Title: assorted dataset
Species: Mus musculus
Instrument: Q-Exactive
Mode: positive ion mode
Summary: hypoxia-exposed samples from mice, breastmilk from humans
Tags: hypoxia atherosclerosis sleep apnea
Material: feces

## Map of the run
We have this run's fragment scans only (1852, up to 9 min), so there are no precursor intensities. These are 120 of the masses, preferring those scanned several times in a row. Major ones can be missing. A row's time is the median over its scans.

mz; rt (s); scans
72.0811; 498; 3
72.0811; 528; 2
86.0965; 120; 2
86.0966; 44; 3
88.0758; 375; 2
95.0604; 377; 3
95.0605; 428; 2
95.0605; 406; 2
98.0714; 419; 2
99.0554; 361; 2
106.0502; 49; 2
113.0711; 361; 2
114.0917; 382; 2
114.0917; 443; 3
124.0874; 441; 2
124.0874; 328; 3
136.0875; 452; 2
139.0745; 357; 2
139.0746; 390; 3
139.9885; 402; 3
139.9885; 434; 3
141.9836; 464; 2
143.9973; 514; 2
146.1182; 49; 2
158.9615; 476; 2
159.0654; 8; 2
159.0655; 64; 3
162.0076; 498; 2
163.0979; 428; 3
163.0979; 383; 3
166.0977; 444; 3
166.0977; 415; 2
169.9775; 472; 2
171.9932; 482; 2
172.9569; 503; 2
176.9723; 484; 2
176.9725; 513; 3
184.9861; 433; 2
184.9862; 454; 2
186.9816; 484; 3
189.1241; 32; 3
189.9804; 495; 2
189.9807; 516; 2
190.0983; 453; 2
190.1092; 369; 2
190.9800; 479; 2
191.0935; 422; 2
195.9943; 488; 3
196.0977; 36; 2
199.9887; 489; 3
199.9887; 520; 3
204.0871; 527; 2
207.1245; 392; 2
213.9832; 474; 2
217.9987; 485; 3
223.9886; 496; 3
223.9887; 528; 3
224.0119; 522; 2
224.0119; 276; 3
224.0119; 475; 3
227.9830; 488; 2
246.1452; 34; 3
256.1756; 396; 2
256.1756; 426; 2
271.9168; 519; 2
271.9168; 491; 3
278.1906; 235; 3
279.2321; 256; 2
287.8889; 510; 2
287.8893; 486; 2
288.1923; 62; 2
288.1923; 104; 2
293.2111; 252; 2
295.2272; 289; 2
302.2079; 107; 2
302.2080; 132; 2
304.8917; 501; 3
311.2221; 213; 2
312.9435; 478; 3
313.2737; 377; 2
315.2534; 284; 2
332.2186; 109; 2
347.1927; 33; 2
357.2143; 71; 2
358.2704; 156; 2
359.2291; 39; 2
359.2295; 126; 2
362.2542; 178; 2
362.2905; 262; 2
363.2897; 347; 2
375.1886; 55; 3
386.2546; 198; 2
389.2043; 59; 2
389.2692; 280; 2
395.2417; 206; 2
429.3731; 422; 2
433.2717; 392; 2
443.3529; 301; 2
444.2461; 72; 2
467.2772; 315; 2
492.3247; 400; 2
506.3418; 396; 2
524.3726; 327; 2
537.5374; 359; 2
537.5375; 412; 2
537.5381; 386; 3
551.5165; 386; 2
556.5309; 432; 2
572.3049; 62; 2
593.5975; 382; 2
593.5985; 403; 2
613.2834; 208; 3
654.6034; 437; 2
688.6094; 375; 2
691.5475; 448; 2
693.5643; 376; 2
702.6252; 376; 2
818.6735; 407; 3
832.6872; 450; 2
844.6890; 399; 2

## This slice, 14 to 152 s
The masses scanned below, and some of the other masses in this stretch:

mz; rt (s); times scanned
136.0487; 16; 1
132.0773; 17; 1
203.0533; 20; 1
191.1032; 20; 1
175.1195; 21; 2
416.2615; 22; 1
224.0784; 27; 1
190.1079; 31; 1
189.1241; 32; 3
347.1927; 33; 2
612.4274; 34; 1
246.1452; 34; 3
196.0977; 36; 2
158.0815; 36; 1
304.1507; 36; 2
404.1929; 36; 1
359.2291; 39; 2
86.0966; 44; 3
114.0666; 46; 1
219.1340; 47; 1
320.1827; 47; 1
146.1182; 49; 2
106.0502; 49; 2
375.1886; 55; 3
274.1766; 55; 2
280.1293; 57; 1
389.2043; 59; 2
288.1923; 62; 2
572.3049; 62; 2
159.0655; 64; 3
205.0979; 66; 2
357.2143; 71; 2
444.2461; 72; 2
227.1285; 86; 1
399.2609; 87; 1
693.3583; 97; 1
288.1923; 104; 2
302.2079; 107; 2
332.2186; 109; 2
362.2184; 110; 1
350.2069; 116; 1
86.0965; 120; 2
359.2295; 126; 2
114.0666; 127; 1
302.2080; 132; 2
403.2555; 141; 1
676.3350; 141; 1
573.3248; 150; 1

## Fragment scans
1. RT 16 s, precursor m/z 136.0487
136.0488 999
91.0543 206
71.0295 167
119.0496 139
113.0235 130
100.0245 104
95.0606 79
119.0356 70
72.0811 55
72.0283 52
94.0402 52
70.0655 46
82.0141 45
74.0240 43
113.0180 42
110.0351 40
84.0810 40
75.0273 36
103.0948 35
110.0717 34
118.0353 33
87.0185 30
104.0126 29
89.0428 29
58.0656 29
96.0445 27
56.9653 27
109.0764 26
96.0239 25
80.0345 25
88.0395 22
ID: Small ions: 110.0351 C4H4N3O+, 94.0402 C4H4N3+, 88.0395 C3H6NO2+, 74.0240 C2H4NO2+. No formula scored well. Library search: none.

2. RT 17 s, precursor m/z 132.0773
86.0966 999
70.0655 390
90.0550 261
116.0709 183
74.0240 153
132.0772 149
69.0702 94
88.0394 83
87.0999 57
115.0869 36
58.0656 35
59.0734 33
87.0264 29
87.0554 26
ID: Ion formula C4H10N3O2+; adduct and structure open.

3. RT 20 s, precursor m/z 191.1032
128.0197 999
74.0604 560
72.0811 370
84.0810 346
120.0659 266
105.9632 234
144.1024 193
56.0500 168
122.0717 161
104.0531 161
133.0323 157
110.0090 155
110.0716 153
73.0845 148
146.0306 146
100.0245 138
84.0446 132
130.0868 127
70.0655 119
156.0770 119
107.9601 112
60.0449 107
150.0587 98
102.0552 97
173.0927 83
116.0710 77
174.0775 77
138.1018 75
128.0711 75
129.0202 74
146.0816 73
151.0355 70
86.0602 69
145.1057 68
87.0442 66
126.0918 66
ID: Best ion formula, uncertain: C7H15N2O4+.

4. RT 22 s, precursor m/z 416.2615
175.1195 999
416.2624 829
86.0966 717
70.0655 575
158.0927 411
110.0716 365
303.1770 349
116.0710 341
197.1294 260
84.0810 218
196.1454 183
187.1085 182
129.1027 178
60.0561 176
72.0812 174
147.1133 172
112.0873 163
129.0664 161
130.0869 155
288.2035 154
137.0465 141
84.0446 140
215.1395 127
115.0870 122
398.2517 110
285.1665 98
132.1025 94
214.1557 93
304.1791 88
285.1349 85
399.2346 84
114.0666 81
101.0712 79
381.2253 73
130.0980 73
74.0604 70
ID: Best ion formula, uncertain: C17H34N7O5+.
Fragment ions:
  70.0655 = C4H8N+
  72.0812 = C4H10N+
  74.0604 = C3H8NO+
  84.0446 = C4H6NO+
  84.0810 = C5H10N+
  86.0966 = C5H12N+
  101.0712 = C4H9N2O+
  110.0716 = C5H8N3+
  112.0873 = C5H10N3+
  114.0666 = C4H8N3O+
  115.0870 = C5H11N2O+
  116.0710 = C5H10NO2+
  129.0664 = C5H9N2O2+
  129.1027 = C6H13N2O+
  130.0869 = C6H12NO2+
  130.0980 = C5H12N3O+
  132.1025 = C6H14NO2+
  137.0465 = C5H5N4O+
  147.1133 = C6H15N2O2+
  158.0927 = C6H12N3O2+
  175.1195 = C6H15N4O2+
  187.1085 = C8H15N2O3+
  196.1454 = C10H18N3O+
  197.1294 = C10H17N2O2+
  214.1557 = C10H20N3O2+
  215.1395 = C10H19N2O3+
  288.2035 = C12H26N5O3+
  381.2253 = C17H29N6O4+ (H2O + NH3 lost)
  398.2517 = C17H32N7O4+ (H2O lost)
  399.2346 = C17H31N6O5+ (NH3 lost)
  416.2624 = precursor

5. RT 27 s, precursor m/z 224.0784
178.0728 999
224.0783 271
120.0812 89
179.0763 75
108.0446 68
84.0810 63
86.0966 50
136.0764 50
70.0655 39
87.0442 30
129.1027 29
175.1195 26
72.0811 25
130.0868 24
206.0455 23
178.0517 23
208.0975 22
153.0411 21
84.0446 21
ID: Tentatively N2-Carboxyethyl-guanine, O=C(O)CCNc1nc2nc[nH]c2c(=O)[nH]1 or a related isomer (C8H9N5O3, [M+H]+).
Fragment ions:
  84.0810 = C5H10N+
  108.0446 = C6H6NO+
  178.0728 = C7H8N5O+ (CH2O2 lost)
  224.0783 = precursor

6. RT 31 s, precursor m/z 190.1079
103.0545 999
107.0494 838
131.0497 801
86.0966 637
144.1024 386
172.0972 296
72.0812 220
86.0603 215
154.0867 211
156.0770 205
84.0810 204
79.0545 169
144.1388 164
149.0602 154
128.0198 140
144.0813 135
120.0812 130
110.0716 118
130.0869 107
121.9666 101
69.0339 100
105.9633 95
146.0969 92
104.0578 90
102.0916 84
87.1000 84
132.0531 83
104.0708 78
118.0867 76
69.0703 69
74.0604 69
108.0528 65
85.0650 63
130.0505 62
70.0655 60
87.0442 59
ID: Ion formula C8H16NO4+; adduct and structure open.
Fragment ions:
  69.0339 = C4H5O+
  69.0703 = C5H9+
  70.0655 = C4H8N+
  72.0812 = C4H10N+
  74.0604 = C3H8NO+
  79.0545 = C6H7+
  84.0810 = C5H10N+
  85.0650 = C5H9O+
  86.0603 = C4H8NO+
  86.0966 = C5H12N+
  87.0442 = C4H7O2+
  102.0916 = C5H12NO+ (C3H4O3 lost)
  104.0708 = C4H10NO2+ (C4H6O2 lost)
  107.0494 = C7H7O+
  118.0867 = C5H12NO2+ (C3H4O2 lost)
  130.0505 = C5H8NO3+ (C3H8O lost)
  130.0869 = C6H12NO2+ (C2H4O2 lost)
  144.1024 = C7H14NO2+ (CH2O2 lost)
  154.0867 = C8H12NO2+ (2 H2O lost)
  172.0972 = C8H14NO3+ (H2O lost)

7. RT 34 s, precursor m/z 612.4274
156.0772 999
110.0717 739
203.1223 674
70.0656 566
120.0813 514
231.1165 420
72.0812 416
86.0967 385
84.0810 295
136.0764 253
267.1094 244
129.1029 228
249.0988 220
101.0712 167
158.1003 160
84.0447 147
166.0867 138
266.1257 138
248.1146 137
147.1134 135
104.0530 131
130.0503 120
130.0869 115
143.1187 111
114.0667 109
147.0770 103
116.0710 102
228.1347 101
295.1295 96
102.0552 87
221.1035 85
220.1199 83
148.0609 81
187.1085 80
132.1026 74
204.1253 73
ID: Small ions: 156.0772 C6H10N3O2+, 148.0609 C5H10NO4+, 147.1134 C6H15N2O2+, 147.0770 C5H11N2O3+, 143.1187 C7H15N2O+, 136.0764 C8H10NO+, 132.1026 C6H14NO2+, 130.0869 C6H12NO2+, 130.0503 C5H8NO3+, 129.1029 C6H13N2O+, 120.0813 C8H10N+, 116.0710 C5H10NO2+, 114.0667 C4H8N3O+, 110.0717 C5H8N3+, 102.0552 C4H8NO2+, 101.0712 C4H9N2O+, 86.0967 C5H12N+, 84.0810 C5H10N+, 84.0447 C4H6NO+, 72.0812 C4H10N+, 70.0656 C4H8N+. Possible markers: 136.0764 (tyrosine immonium), 120.0813 (phenylalanine immonium), 110.0717 (histidine immonium). No formula scored well. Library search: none.

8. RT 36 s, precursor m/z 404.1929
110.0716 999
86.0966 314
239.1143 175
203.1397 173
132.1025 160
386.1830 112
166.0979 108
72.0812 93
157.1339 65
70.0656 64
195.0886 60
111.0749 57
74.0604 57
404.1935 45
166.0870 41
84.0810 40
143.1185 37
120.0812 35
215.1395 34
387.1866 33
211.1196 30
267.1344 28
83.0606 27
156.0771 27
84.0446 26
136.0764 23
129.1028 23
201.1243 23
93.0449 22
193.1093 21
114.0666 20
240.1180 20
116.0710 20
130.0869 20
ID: Tentatively CC(O)C(NC(=O)C(N)Cc1cnc[nH]1)C(=O)NC(Cc1ccccc1)C(=O)O or a related isomer (C19H25N5O5, [M+H]+). Likely class: Polypeptides.
Fragment ions:
  70.0656 = C4H8N+
  72.0812 = C4H10N+
  74.0604 = C3H8NO+
  84.0810 = C5H10N+
  86.0966 = C5H12N+
  110.0716 = C5H8N3+
  132.1025 = C6H14NO2+
  157.1339 = C8H17N2O+
  166.0870 = C9H12NO2+
  166.0979 = C8H12N3O+
  195.0886 = C8H11N4O2+
  203.1397 = C9H19N2O3+
  239.1143 = C10H15N4O3+
  386.1830 = C19H24N5O4+ (H2O lost)
  404.1935 = precursor

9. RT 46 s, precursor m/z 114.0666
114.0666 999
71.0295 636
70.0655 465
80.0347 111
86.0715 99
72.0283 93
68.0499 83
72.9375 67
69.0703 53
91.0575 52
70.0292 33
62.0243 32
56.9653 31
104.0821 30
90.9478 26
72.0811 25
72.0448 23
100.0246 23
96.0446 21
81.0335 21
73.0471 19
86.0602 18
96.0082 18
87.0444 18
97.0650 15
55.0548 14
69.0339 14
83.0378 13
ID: Best ion formula, uncertain: C4H8N3O+. The call may need more than this one scan.

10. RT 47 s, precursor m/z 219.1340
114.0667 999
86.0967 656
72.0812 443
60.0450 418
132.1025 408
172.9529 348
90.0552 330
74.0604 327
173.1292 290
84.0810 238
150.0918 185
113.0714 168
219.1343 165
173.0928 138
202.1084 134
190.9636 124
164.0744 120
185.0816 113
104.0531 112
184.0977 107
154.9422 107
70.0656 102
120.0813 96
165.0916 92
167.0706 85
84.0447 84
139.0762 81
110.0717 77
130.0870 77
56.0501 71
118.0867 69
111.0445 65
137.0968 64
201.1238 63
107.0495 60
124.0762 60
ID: Ion formula C9H19N2O4+; adduct and structure open. Likely class: Carboxylic acids and derivatives.
Fragment ions:
  56.0501 = C3H6N+
  60.0450 = C2H6NO+
  70.0656 = C4H8N+
  72.0812 = C4H10N+
  74.0604 = C3H8NO+
  84.0447 = C4H6NO+
  84.0810 = C5H10N+
  86.0967 = C5H12N+
  90.0552 = C3H8NO2+
  107.0495 = C7H7O+
  111.0445 = C6H7O2+
  113.0714 = C5H9N2O+
  118.0867 = C5H12NO2+
  120.0813 = C8H10N+
  124.0762 = C7H10NO+
  130.0870 = C6H12NO2+ (C3H7NO2 lost)
  132.1025 = C6H14NO2+ (C3H5NO2 lost)
  139.0762 = C8H11O2+
  173.0928 = C7H13N2O3+ (C2H6O lost)
  173.1292 = C8H17N2O2+ (CH2O2 lost)
  184.0977 = C9H14NO3+ (H2O + NH3 lost)
  201.1238 = C9H17N2O3+ (H2O lost)
  202.1084 = C9H16NO4+ (NH3 lost)
  219.1343 = precursor
Ranked candidates for C9H18N2O4 [M+H]+:
  0.15 Ser-Ile, CCC(C)C(NC(=O)C(N)CO)C(=O)O
  0.11 Serylleucine, CC(C)CC(NC(=O)C(N)CO)C(=O)O
  0.74 something else

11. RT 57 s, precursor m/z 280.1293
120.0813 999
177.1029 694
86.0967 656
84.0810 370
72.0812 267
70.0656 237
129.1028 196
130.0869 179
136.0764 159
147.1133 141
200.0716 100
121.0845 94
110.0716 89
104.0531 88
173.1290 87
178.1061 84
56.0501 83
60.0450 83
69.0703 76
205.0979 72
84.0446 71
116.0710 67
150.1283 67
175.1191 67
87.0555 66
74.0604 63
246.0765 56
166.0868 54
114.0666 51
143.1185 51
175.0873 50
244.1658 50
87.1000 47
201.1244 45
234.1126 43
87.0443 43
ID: Tentatively asparaginyl-phenylalanine, NC(=O)CC(N)C(=O)NC(Cc1ccccc1)C(=O)O or a related isomer (C13H17N3O4, [M+H]+). Likely class: Carboxylic acids and derivatives.
Fragment ions:
  56.0501 = C3H6N+
  60.0450 = C2H6NO+
  69.0703 = C5H9+
  70.0656 = C4H8N+
  72.0812 = C4H10N+
  74.0604 = C3H8NO+
  84.0446 = C4H6NO+
  84.0810 = C5H10N+
  86.0967 = C5H12N+
  87.0443 = C4H7O2+
  87.0555 = C3H7N2O+
  110.0716 = C5H8N3+
  114.0666 = C4H8N3O+
  116.0710 = C5H10NO2+
  120.0813 = C8H10N+
  129.1028 = C6H13N2O+
  130.0869 = C6H12NO2+
  136.0764 = C8H10NO+
  143.1185 = C7H15N2O+
  150.1283 = C10H16N+
  166.0868 = C9H12NO2+
  175.0873 = C10H11N2O+
  177.1029 = C10H13N2O+
  200.0716 = C12H10NO2+
  205.0979 = C11H13N2O2+ (C2H5NO2 lost)

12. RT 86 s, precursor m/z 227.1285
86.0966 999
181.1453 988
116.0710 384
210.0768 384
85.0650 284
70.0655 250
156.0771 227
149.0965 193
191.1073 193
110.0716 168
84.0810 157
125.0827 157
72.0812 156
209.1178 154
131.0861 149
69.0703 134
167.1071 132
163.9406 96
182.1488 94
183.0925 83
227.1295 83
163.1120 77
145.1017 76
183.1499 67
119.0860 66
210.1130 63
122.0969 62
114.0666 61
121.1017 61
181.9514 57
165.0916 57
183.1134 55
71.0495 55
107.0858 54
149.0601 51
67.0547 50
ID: Losses from the precursor: H2O to 209.1178, 2 H2O to 191.1073, C2H4O2 to 167.1071. Small ions: 163.1120 C11H15O+, 156.0771 C6H10N3O2+, 149.0965 C10H13O+, 125.0827 C5H9N4+, 122.0969 C8H12N+, 121.1017 C9H13+, 119.0860 C9H11+, 110.0716 C5H8N3+, 107.0858 C8H11+, 86.0966 C5H12N+, 85.0650 C5H9O+, 84.0810 C5H10N+, 72.0812 C4H10N+, 71.0495 C4H7O+, 70.0655 C4H8N+, 69.0703 C5H9+, 67.0547 C5H7+. Possible markers: 110.0716 (histidine immonium), 86.0966 (leucine or isoleucine immonium), 84.0810 (lysine or pipecolate immonium). No formula scored well. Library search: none.

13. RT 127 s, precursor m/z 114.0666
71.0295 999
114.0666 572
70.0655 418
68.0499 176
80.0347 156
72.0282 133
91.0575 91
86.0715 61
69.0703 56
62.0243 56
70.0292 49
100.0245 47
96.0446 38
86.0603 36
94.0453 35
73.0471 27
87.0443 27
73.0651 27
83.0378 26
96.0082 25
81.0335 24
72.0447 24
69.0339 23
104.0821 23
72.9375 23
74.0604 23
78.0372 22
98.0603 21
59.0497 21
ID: Best ion formula, uncertain: C4H8N3O+. The call may need more than this one scan.

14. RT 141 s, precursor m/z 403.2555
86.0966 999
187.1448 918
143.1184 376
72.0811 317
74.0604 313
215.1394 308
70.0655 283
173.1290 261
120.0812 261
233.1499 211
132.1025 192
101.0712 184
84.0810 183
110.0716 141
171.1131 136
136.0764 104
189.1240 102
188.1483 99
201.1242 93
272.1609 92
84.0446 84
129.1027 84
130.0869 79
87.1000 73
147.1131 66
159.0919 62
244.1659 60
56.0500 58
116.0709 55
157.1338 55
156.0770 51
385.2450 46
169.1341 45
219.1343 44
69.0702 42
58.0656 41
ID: Likely formula C18H34N4O6 ([M+H]+, ion C18H35N4O6+).
Fragment ions:
  56.0500 = C3H6N+
  58.0656 = C3H8N+
  69.0702 = C5H9+
  70.0655 = C4H8N+
  72.0811 = C4H10N+
  74.0604 = C3H8NO+
  84.0446 = C4H6NO+
  84.0810 = C5H10N+
  86.0966 = C5H12N+
  101.0712 = C4H9N2O+
  110.0716 = C5H8N3+
  116.0709 = C5H10NO2+
  120.0812 = C8H10N+
  129.1027 = C6H13N2O+
  130.0869 = C6H12NO2+
  132.1025 = C6H14NO2+
  136.0764 = C8H10NO+
  143.1184 = C7H15N2O+
  147.1131 = C6H15N2O2+
  156.0770 = C6H10N3O2+
  157.1338 = C8H17N2O+
  159.0919 = C10H11N2+
  169.1341 = C9H17N2O+
  171.1131 = C8H15N2O2+
  173.1290 = C8H17N2O2+
  187.1448 = C9H19N2O2+
  189.1240 = C8H17N2O3+
  201.1242 = C9H17N2O3+
  215.1394 = C10H19N2O3+
  219.1343 = C9H19N2O4+
  233.1499 = C10H21N2O4+
  244.1659 = C11H22N3O3+
  272.1609 = C12H22N3O4+
  385.2450 = C18H33N4O5+ (H2O lost)

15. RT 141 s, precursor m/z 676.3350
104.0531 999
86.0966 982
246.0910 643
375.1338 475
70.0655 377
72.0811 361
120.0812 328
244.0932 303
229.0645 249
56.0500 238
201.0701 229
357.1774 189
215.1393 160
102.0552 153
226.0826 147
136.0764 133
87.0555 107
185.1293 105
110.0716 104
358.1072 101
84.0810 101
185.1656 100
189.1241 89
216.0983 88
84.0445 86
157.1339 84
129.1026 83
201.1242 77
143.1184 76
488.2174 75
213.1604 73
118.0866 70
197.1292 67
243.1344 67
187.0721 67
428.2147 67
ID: Likely formula C28H49N7O10S ([M+H]+, ion C28H50N7O10S+). Likely class: Carboxylic acids and derivatives.
Fragment ions:
  56.0500 = C3H6N+
  70.0655 = C4H8N+
  72.0811 = C4H10N+
  84.0445 = C4H6NO+
  84.0810 = C5H10N+
  86.0966 = C5H12N+
  87.0555 = C3H7N2O+
  102.0552 = C4H8NO2+
  104.0531 = C4H10NS+
  110.0716 = C5H8N3+
  118.0866 = C5H12NO2+
  120.0812 = C8H10N+
  129.1026 = C6H13N2O+
  136.0764 = C8H10NO+
  143.1184 = C7H15N2O+
  157.1339 = C8H17N2O+
  185.1293 = C9H17N2O2+
  185.1656 = C10H21N2O+
  187.0721 = C7H11N2O4+
  189.1241 = C8H17N2O3+
  197.1292 = C10H17N2O2+
  201.1242 = C9H17N2O3+
  213.1604 = C11H21N2O2+
  215.1393 = C10H19N2O3+
  216.0983 = C8H14N3O4+
  226.0826 = C9H12N3O4+
  243.1344 = C11H19N2O4+
  244.0932 = C9H14N3O5+
  428.2147 = C18H30N5O7+
  488.2174 = C20H34N5O7S+

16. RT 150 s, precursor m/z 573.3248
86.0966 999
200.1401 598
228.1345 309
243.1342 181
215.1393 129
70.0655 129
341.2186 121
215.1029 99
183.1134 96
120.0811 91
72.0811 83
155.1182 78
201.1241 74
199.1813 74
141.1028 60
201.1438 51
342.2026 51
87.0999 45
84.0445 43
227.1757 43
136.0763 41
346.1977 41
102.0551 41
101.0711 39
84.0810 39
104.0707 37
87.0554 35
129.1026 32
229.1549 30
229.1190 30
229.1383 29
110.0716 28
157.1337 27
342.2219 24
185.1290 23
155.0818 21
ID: Best ion formula, uncertain: C25H45N6O9+.
Fragment ions:
  70.0655 = C4H8N+
  72.0811 = C4H10N+
  84.0445 = C4H6NO+
  86.0966 = C5H12N+
  102.0551 = C4H8NO2+
  120.0811 = C8H10N+
  136.0763 = C8H10NO+
  141.1028 = C7H13N2O+
  155.1182 = C8H15N2O+
  183.1134 = C9H15N2O2+
  199.1813 = C11H23N2O+
  200.1401 = C9H18N3O2+
  201.1241 = C9H17N2O3+
  215.1029 = C9H15N2O4+
  215.1393 = C10H19N2O3+
  227.1757 = C12H23N2O2+
  228.1345 = C10H18N3O3+
  243.1342 = C11H19N2O4+
  342.2026 = C16H28N3O5+
  346.1977 = C15H28N3O6+

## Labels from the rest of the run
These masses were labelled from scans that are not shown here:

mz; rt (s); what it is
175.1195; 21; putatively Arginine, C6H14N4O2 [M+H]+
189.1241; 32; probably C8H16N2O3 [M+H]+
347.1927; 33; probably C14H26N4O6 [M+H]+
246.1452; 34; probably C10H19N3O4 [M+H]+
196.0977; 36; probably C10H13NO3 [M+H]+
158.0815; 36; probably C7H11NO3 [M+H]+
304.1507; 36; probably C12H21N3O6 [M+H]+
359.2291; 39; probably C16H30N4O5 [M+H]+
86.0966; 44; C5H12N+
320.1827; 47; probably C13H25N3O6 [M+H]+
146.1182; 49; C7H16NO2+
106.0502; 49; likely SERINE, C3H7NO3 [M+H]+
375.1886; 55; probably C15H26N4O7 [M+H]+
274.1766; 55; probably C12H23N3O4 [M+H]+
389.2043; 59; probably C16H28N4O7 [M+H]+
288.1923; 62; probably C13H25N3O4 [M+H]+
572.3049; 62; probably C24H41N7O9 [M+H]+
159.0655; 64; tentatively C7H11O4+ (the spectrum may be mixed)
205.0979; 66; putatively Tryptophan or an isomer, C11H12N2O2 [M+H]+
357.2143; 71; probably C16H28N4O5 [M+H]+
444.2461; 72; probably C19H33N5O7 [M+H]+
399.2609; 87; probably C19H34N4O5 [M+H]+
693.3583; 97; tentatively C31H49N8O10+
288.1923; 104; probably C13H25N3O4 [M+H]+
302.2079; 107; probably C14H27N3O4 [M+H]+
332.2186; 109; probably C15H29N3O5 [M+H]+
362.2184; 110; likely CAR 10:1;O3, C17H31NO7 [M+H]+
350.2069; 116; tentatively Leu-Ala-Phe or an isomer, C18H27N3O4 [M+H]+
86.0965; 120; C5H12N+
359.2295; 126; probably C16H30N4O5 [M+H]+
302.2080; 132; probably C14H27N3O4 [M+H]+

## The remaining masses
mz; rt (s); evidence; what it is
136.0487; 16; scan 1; unknown
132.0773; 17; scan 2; probably C4H10N3O2+
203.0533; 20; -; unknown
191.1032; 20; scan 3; tentatively C7H15N2O4+
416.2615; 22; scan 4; tentatively C17H34N7O5+
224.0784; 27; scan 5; tentatively N2-Carboxyethyl-guanine or an isomer, C8H9N5O3 [M+H]+
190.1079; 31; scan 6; C8H16NO4+
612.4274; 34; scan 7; unknown
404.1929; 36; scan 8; tentatively CC(O)C(NC(=O)C(N)Cc1cnc[nH]1)C(=O)NC(Cc1ccccc1)C(=O)O or an isomer, C19H25N5O5 [M+H]+
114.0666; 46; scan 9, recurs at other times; tentatively C4H8N3O+ (perhaps background, or a peak's tail)
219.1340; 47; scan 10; C9H19N2O4+
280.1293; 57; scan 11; tentatively asparaginyl-phenylalanine or an isomer, C13H17N3O4 [M+H]+
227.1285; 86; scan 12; unknown
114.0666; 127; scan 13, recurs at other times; tentatively C4H8N3O+ (perhaps background, or a peak's tail)
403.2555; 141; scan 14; probably C18H34N4O6 [M+H]+
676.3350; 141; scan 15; probably C28H49N7O10S [M+H]+
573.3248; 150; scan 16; tentatively C25H45N6O9+